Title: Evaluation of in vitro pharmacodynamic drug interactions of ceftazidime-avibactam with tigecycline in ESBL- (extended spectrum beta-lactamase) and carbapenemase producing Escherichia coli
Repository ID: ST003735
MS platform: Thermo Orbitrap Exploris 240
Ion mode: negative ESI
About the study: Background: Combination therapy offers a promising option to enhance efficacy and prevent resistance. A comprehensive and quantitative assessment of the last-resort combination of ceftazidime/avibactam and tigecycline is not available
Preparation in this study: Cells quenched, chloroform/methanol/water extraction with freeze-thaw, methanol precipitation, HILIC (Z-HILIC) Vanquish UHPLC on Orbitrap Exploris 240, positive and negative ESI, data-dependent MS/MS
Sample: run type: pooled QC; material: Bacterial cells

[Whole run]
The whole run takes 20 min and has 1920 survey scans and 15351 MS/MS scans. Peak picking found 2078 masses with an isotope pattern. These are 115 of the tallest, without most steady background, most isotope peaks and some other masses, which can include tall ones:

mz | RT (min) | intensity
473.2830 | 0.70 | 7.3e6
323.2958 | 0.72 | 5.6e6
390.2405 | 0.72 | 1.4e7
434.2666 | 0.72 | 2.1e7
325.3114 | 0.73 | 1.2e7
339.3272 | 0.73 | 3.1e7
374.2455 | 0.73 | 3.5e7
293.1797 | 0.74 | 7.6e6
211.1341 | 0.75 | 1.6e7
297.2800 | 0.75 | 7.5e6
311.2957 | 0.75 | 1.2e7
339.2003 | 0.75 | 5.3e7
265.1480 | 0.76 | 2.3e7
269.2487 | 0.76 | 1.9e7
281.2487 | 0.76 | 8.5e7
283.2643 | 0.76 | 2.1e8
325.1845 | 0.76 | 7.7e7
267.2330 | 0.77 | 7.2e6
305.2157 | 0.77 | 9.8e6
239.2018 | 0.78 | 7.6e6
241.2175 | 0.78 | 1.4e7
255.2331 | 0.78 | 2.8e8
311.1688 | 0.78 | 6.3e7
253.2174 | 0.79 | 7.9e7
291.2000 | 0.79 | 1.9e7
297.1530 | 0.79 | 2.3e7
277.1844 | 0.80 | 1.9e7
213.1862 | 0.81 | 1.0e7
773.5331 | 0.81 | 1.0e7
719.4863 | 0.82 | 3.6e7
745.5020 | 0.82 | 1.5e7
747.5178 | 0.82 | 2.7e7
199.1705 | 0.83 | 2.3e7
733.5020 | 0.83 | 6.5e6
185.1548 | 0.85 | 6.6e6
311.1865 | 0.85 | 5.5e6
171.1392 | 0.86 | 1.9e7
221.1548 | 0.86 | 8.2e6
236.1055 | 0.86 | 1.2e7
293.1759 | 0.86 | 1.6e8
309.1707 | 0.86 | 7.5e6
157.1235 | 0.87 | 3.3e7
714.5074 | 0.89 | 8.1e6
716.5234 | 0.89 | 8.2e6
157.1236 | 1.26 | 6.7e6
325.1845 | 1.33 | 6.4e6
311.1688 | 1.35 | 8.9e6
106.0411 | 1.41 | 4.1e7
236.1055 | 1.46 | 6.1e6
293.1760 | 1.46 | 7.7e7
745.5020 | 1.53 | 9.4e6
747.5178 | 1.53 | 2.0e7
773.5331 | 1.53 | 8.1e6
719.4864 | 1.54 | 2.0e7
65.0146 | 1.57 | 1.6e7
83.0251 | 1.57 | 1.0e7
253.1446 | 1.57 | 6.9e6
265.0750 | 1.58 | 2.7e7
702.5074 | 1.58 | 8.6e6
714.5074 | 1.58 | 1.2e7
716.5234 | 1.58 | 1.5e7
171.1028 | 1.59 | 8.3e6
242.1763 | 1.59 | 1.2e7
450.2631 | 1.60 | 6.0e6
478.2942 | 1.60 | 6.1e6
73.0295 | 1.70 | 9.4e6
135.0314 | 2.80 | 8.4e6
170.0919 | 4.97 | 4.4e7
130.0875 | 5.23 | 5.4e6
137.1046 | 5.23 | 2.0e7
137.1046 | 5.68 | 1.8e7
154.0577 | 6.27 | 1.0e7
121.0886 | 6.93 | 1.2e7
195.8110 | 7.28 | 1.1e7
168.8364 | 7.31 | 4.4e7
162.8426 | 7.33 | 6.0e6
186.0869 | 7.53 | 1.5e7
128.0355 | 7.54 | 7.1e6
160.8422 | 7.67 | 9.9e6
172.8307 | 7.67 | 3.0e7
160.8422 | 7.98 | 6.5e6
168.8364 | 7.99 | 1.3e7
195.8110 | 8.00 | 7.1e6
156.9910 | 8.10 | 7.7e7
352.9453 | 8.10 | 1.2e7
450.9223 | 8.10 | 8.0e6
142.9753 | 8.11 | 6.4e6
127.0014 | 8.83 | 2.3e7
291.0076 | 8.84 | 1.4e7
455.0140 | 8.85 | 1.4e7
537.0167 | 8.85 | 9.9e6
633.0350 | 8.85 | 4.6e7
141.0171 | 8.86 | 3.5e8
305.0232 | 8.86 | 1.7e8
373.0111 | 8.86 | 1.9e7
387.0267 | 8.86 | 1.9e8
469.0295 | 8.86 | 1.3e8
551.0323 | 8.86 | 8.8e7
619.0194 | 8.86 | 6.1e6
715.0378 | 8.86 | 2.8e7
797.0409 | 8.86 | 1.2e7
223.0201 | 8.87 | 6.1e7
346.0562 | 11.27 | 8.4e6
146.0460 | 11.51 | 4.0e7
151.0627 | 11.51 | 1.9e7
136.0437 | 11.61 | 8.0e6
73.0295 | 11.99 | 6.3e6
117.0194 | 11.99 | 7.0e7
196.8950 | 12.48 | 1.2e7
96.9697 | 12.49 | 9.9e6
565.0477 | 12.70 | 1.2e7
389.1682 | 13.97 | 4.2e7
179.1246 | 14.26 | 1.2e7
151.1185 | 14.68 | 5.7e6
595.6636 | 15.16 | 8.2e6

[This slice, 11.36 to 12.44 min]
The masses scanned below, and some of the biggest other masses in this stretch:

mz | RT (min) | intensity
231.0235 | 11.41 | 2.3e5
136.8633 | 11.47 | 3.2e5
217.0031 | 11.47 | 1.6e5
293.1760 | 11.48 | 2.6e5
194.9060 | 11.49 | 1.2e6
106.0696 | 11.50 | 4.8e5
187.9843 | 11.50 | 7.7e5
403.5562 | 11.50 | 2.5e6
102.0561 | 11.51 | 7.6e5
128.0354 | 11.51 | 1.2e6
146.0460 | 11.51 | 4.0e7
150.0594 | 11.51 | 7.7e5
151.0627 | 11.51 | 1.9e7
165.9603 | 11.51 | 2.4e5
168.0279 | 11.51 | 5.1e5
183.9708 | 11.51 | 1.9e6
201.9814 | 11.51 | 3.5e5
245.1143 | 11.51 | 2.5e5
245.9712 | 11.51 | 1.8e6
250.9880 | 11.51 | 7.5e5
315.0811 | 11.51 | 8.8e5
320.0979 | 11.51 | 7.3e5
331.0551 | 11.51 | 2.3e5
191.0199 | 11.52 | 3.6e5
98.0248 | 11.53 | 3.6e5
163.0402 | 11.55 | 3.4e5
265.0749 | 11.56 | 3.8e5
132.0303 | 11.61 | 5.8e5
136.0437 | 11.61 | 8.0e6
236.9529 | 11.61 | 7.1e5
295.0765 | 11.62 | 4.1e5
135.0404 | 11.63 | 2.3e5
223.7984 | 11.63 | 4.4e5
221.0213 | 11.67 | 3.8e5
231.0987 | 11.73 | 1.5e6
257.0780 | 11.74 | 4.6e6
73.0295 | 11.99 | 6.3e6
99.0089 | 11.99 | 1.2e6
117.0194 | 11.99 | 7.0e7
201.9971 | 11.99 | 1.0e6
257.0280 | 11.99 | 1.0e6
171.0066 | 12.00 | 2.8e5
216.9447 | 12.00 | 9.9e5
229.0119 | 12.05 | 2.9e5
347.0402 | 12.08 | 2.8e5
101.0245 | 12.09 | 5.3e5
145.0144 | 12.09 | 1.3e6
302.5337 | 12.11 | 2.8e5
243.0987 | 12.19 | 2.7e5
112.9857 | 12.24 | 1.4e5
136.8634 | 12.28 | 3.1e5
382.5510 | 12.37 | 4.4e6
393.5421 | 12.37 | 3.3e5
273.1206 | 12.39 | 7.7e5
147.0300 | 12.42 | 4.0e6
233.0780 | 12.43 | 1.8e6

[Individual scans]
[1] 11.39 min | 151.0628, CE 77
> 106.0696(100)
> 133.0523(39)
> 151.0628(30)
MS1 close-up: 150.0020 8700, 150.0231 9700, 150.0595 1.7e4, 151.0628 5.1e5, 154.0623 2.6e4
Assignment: Best ion formula, uncertain: C6H7N4O-. This scan alone may not settle the call. Much of the strong signal is not assigned to this ion.

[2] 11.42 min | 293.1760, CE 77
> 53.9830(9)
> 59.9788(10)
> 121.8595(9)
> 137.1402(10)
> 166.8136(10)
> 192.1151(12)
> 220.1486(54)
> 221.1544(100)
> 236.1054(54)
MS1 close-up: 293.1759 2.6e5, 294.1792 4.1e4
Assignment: Ion formula C17H25O4-; adduct and structure open. This scan alone may not settle the call.
Annotated peaks: 192.1151 C12H16O2-•; 221.1544 C14H21O2-; 236.1054 C13H16O4-•

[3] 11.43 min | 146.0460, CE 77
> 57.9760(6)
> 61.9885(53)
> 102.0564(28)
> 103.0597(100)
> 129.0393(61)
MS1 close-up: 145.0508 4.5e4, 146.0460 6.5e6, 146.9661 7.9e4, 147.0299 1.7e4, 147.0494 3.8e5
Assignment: Ion formula C5H8NO4-; adduct and structure open. Much of the strong signal is not assigned to this ion.

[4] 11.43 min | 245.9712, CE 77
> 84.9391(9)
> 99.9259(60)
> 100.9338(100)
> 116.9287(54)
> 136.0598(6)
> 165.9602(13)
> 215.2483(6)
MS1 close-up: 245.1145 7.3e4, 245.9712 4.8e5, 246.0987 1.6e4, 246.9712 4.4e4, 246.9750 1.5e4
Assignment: Likely inorganic or metal-containing ion.

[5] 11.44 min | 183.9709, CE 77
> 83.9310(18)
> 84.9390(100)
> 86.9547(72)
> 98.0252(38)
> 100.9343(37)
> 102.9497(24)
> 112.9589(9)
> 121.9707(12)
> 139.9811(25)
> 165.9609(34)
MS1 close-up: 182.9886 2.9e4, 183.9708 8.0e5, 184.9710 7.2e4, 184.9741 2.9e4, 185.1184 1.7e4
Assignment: Likely inorganic or metal-containing ion.

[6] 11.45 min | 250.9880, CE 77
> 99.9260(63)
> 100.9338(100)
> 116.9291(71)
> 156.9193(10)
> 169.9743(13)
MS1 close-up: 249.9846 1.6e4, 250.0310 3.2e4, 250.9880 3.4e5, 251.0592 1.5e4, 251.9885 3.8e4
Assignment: Likely inorganic or metal-containing ion.

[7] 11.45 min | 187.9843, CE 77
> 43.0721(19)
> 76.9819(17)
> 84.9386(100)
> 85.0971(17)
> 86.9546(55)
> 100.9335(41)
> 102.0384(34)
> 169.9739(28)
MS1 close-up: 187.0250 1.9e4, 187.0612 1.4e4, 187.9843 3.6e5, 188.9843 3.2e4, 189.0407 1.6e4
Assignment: Likely inorganic or metal-containing ion.

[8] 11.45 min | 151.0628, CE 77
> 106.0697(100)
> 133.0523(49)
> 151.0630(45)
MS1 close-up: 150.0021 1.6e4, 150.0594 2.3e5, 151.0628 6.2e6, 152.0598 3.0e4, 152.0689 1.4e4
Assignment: Best ion formula, uncertain: C6H7N4O-. This scan alone may not settle the call. Much of the strong signal is not assigned to this ion.

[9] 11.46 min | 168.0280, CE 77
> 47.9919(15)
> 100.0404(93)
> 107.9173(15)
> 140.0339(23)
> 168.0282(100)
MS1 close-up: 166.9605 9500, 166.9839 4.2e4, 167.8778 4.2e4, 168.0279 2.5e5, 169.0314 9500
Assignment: Appears at about the same time as scan 3, and together they fit one molecule, C5H9NO4, as [M-H]- there and [M+Na-2H]- here. Going by this scan only: Reads as salt cluster ion (C5H7NO4Na-). This scan alone may not settle the call.

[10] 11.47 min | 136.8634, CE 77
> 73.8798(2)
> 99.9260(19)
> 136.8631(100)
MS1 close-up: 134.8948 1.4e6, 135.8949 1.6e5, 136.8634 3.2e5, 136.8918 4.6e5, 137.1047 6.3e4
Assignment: Likely inorganic or metal-containing ion. This scan alone may not settle the call. The spectrum may be mixed.

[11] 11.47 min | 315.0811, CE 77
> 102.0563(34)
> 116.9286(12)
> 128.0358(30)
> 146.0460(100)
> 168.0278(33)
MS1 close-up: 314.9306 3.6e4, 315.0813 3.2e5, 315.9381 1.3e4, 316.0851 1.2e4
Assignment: Comes out with scan 3, and together they fit one molecule, C5H9NO4, as [M-H]- there and [2M+Na-2H]- here. Without that clue: No annotation.

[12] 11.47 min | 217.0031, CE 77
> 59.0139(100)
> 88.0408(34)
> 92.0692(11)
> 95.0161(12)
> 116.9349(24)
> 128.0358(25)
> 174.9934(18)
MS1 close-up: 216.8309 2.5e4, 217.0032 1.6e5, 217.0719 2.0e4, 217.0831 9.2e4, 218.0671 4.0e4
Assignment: Losses from the precursor: C2H2O to 174.9934.

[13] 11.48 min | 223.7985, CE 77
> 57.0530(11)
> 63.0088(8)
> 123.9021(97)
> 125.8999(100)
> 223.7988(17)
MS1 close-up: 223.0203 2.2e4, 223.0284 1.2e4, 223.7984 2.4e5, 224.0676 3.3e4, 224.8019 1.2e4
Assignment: Likely inorganic or metal-containing ion. This scan alone may not settle the call.

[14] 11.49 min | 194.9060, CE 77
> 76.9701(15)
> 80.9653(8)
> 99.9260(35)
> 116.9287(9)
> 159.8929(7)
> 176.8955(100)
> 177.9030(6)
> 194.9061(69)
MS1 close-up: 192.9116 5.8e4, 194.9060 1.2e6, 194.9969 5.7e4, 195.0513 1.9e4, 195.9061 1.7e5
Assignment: Likely inorganic or metal-containing ion.

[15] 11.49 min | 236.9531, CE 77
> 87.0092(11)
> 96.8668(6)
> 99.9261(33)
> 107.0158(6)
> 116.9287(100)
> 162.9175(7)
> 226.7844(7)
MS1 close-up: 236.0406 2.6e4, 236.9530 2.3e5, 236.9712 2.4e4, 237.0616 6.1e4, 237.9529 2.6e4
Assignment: Likely inorganic or metal-containing ion. This scan alone may not settle the call.

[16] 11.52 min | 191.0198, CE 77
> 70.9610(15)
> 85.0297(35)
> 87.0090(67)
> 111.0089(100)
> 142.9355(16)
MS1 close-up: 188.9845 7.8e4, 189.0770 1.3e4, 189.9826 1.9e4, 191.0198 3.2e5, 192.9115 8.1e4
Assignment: Likely Citric acid, O=C(O)CC(O)(CC(=O)O)C(=O)O or a close isomer (C6H8O7, [M-H]-).
Candidates for C6H8O7 [M-H]-, with the chance of each: Citric acid, O=C(O)CC(O)(CC(=O)O)C(=O)O 0.48; 2-(dioxiran-3-ylmethyl)-2-hydroxybutanedioic acid, O=C(O)CC(O)(CC1OO1)C(=O)O 0.11; other 0.41
Annotated peaks: 85.0297 C4H5O2-; 87.0090 C3H3O3-; 111.0089 C5H3O3-

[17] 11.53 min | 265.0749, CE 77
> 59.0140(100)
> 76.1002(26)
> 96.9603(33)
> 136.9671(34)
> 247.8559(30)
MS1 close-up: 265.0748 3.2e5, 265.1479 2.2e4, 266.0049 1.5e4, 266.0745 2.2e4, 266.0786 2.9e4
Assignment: Best ion formula, uncertain: C10H17O6S-. This scan alone may not settle the call.
Annotated peaks: 59.0140 C2H3O2-; 96.9603 HO4S-

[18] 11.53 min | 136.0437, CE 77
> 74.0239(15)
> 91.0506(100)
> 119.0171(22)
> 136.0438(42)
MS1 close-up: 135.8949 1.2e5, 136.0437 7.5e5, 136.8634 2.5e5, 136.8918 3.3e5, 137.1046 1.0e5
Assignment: Best ion formula, uncertain: C4H10NO2S-.

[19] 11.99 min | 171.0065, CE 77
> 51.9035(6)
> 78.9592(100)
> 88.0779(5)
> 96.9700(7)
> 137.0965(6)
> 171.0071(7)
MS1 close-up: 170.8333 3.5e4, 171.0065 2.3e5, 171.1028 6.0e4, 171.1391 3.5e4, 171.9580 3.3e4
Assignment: C3H8O6P-; most likely C3H9O6P as [M-H]-. No structure assigned.
Candidates for C3H9O6P [M-H]-, with the chance of each: Glycerol 3-phosphate, O=P(O)(O)OCC(O)CO 0.41; Glycerol 2-phosphate, O=P(O)(O)OC(CO)CO 0.24; 1,1-dihydroxypropan-2-yl dihydrogen phosphate, CC(OP(=O)(O)O)C(O)O 0.06; other 0.29
Annotated peaks: 78.9592 O3P-; 96.9700 H2O4P-; 171.0071 C3H8O6P- precursor

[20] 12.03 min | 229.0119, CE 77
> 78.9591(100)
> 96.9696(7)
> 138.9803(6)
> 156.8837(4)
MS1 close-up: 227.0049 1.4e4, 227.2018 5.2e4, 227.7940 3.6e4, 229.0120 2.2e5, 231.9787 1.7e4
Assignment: C5H10O8P-; most likely C5H11O8P as [M-H]-. No structure assigned.
Annotated peaks: 78.9591 O3P-; 96.9696 H2O4P-; 138.9803 C2H4O5P-

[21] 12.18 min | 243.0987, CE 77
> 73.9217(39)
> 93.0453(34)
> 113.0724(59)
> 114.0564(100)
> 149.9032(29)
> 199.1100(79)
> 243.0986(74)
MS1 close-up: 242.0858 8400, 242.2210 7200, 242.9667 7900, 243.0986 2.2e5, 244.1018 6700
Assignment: C10H15N2O5-; most likely C10H16N2O5 as [M-H]-. No structure assigned. Class: Carboxylic acids and derivatives.
Candidates for C10H16N2O5 [M-H]-, with the chance of each: Prolylglutamic acid, O=C(O)CCC(NC(=O)C1CCCN1)C(=O)O 0.48; Glu-Pro, NC(CCC(=O)O)C(=O)N1CCCC1C(=O)O 0.04; other 0.48
Annotated peaks: 93.0453 C5H5N2-; 113.0724 C5H9N2O-; 114.0564 C5H8NO2-; 243.0986 C10H15N2O5- precursor

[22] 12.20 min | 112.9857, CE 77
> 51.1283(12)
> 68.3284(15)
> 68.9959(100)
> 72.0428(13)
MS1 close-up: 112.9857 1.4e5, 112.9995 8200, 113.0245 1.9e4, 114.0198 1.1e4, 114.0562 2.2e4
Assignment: Likely Trifluoroacetic acid, O=C(O)C(F)(F)F (C2HF3O2, [M-H]-). Class: Carboxylic acids and derivatives. This scan alone may not settle the call.
Candidates for C2HF3O2 [M-H]-, with the chance of each: Trifluoroacetic acid, O=C(O)C(F)(F)F 0.78; other 0.22
Annotated peaks: 68.9959 CF3-

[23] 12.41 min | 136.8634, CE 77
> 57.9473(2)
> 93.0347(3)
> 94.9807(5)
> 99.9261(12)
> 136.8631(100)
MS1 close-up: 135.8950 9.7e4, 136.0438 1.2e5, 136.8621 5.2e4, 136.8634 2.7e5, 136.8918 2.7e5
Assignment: Likely inorganic or metal-containing ion. This scan alone may not settle the call. The spectrum may be mixed.

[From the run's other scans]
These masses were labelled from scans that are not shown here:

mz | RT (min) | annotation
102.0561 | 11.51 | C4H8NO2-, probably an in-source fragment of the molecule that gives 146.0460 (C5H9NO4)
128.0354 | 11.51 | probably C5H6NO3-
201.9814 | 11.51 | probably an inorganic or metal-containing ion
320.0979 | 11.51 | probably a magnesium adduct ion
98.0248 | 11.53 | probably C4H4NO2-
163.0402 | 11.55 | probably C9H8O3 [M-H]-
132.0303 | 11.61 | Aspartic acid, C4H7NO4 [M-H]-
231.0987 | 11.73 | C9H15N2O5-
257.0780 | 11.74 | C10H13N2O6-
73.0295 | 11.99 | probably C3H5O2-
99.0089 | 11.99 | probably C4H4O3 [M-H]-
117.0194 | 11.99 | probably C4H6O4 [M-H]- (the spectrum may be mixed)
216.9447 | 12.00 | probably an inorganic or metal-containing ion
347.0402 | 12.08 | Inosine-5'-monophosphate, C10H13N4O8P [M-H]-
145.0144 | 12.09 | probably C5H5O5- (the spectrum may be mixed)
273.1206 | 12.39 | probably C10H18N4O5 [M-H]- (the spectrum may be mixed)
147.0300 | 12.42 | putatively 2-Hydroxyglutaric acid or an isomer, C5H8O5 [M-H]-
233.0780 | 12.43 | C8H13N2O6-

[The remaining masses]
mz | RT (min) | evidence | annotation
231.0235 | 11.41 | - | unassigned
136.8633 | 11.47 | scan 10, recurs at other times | probably an inorganic or metal-containing ion (perhaps background, or a peak's tail)
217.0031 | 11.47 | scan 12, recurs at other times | unassigned (perhaps background, or a peak's tail)
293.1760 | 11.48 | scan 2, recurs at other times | probably C17H25O4- (perhaps background, or a peak's tail)
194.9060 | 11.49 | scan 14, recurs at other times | probably an inorganic or metal-containing ion (perhaps background, or a peak's tail)
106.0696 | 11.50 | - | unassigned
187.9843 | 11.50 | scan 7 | probably an inorganic or metal-containing ion
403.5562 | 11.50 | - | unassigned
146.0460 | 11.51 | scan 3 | probably C5H8NO4- (the spectrum may be mixed), which with 168.0279, 315.0811 and 102.0561 fits [M-H]- of C5H9NO4
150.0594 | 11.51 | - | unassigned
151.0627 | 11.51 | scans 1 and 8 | tentatively C6H7N4O- (the spectrum may be mixed)
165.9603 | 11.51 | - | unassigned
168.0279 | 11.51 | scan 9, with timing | probably [M+Na-2H]- of the molecule that gives 146.0460 (C5H9NO4)
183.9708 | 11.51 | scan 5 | probably an inorganic or metal-containing ion
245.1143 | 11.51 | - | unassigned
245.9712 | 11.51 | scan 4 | probably an inorganic or metal-containing ion
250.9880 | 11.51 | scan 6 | probably an inorganic or metal-containing ion
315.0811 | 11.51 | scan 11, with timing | probably [2M+Na-2H]- of the molecule that gives 146.0460 (C5H9NO4)
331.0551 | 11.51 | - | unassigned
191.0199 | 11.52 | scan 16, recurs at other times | likely Citric acid or an isomer, C6H8O7 [M-H]- (perhaps background, or a peak's tail)
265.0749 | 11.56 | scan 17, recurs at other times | tentatively C10H17O6S- (perhaps background, or a peak's tail)
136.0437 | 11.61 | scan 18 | tentatively C4H10NO2S-
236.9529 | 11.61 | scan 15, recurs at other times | probably an inorganic or metal-containing ion (perhaps background, or a peak's tail)
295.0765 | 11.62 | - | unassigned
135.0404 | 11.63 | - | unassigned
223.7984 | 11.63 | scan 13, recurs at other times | probably an inorganic or metal-containing ion (perhaps background, or a peak's tail)
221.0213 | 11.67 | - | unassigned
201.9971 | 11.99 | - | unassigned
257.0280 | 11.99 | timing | probably [2M+Na-2H]- of the molecule that gives 117.0194 (C4H6O4)
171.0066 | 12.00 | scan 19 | probably C3H9O6P [M-H]-
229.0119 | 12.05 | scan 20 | probably C5H11O8P [M-H]-
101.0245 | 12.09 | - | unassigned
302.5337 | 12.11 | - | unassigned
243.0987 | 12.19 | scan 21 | probably C10H16N2O5 [M-H]-
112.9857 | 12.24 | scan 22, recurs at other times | likely Trifluoroacetic acid, C2HF3O2 [M-H]-, usually a lab contaminant (perhaps background, or a peak's tail)
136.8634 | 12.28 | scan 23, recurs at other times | probably an inorganic or metal-containing ion (perhaps background, or a peak's tail)
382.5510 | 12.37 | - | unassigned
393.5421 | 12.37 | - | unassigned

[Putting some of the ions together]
- At 11.51 min, 4 masses probably come from one molecule, C5H9NO4: 146.0460 [M-H]-, 168.0279 [M+Na-2H]-, 315.0811 [2M+Na-2H]- and 102.0561 fragment.
- At 11.99 min, 2 masses probably come from one molecule, C4H6O4: 117.0194 [M-H]- and 257.0280 [2M+Na-2H]-.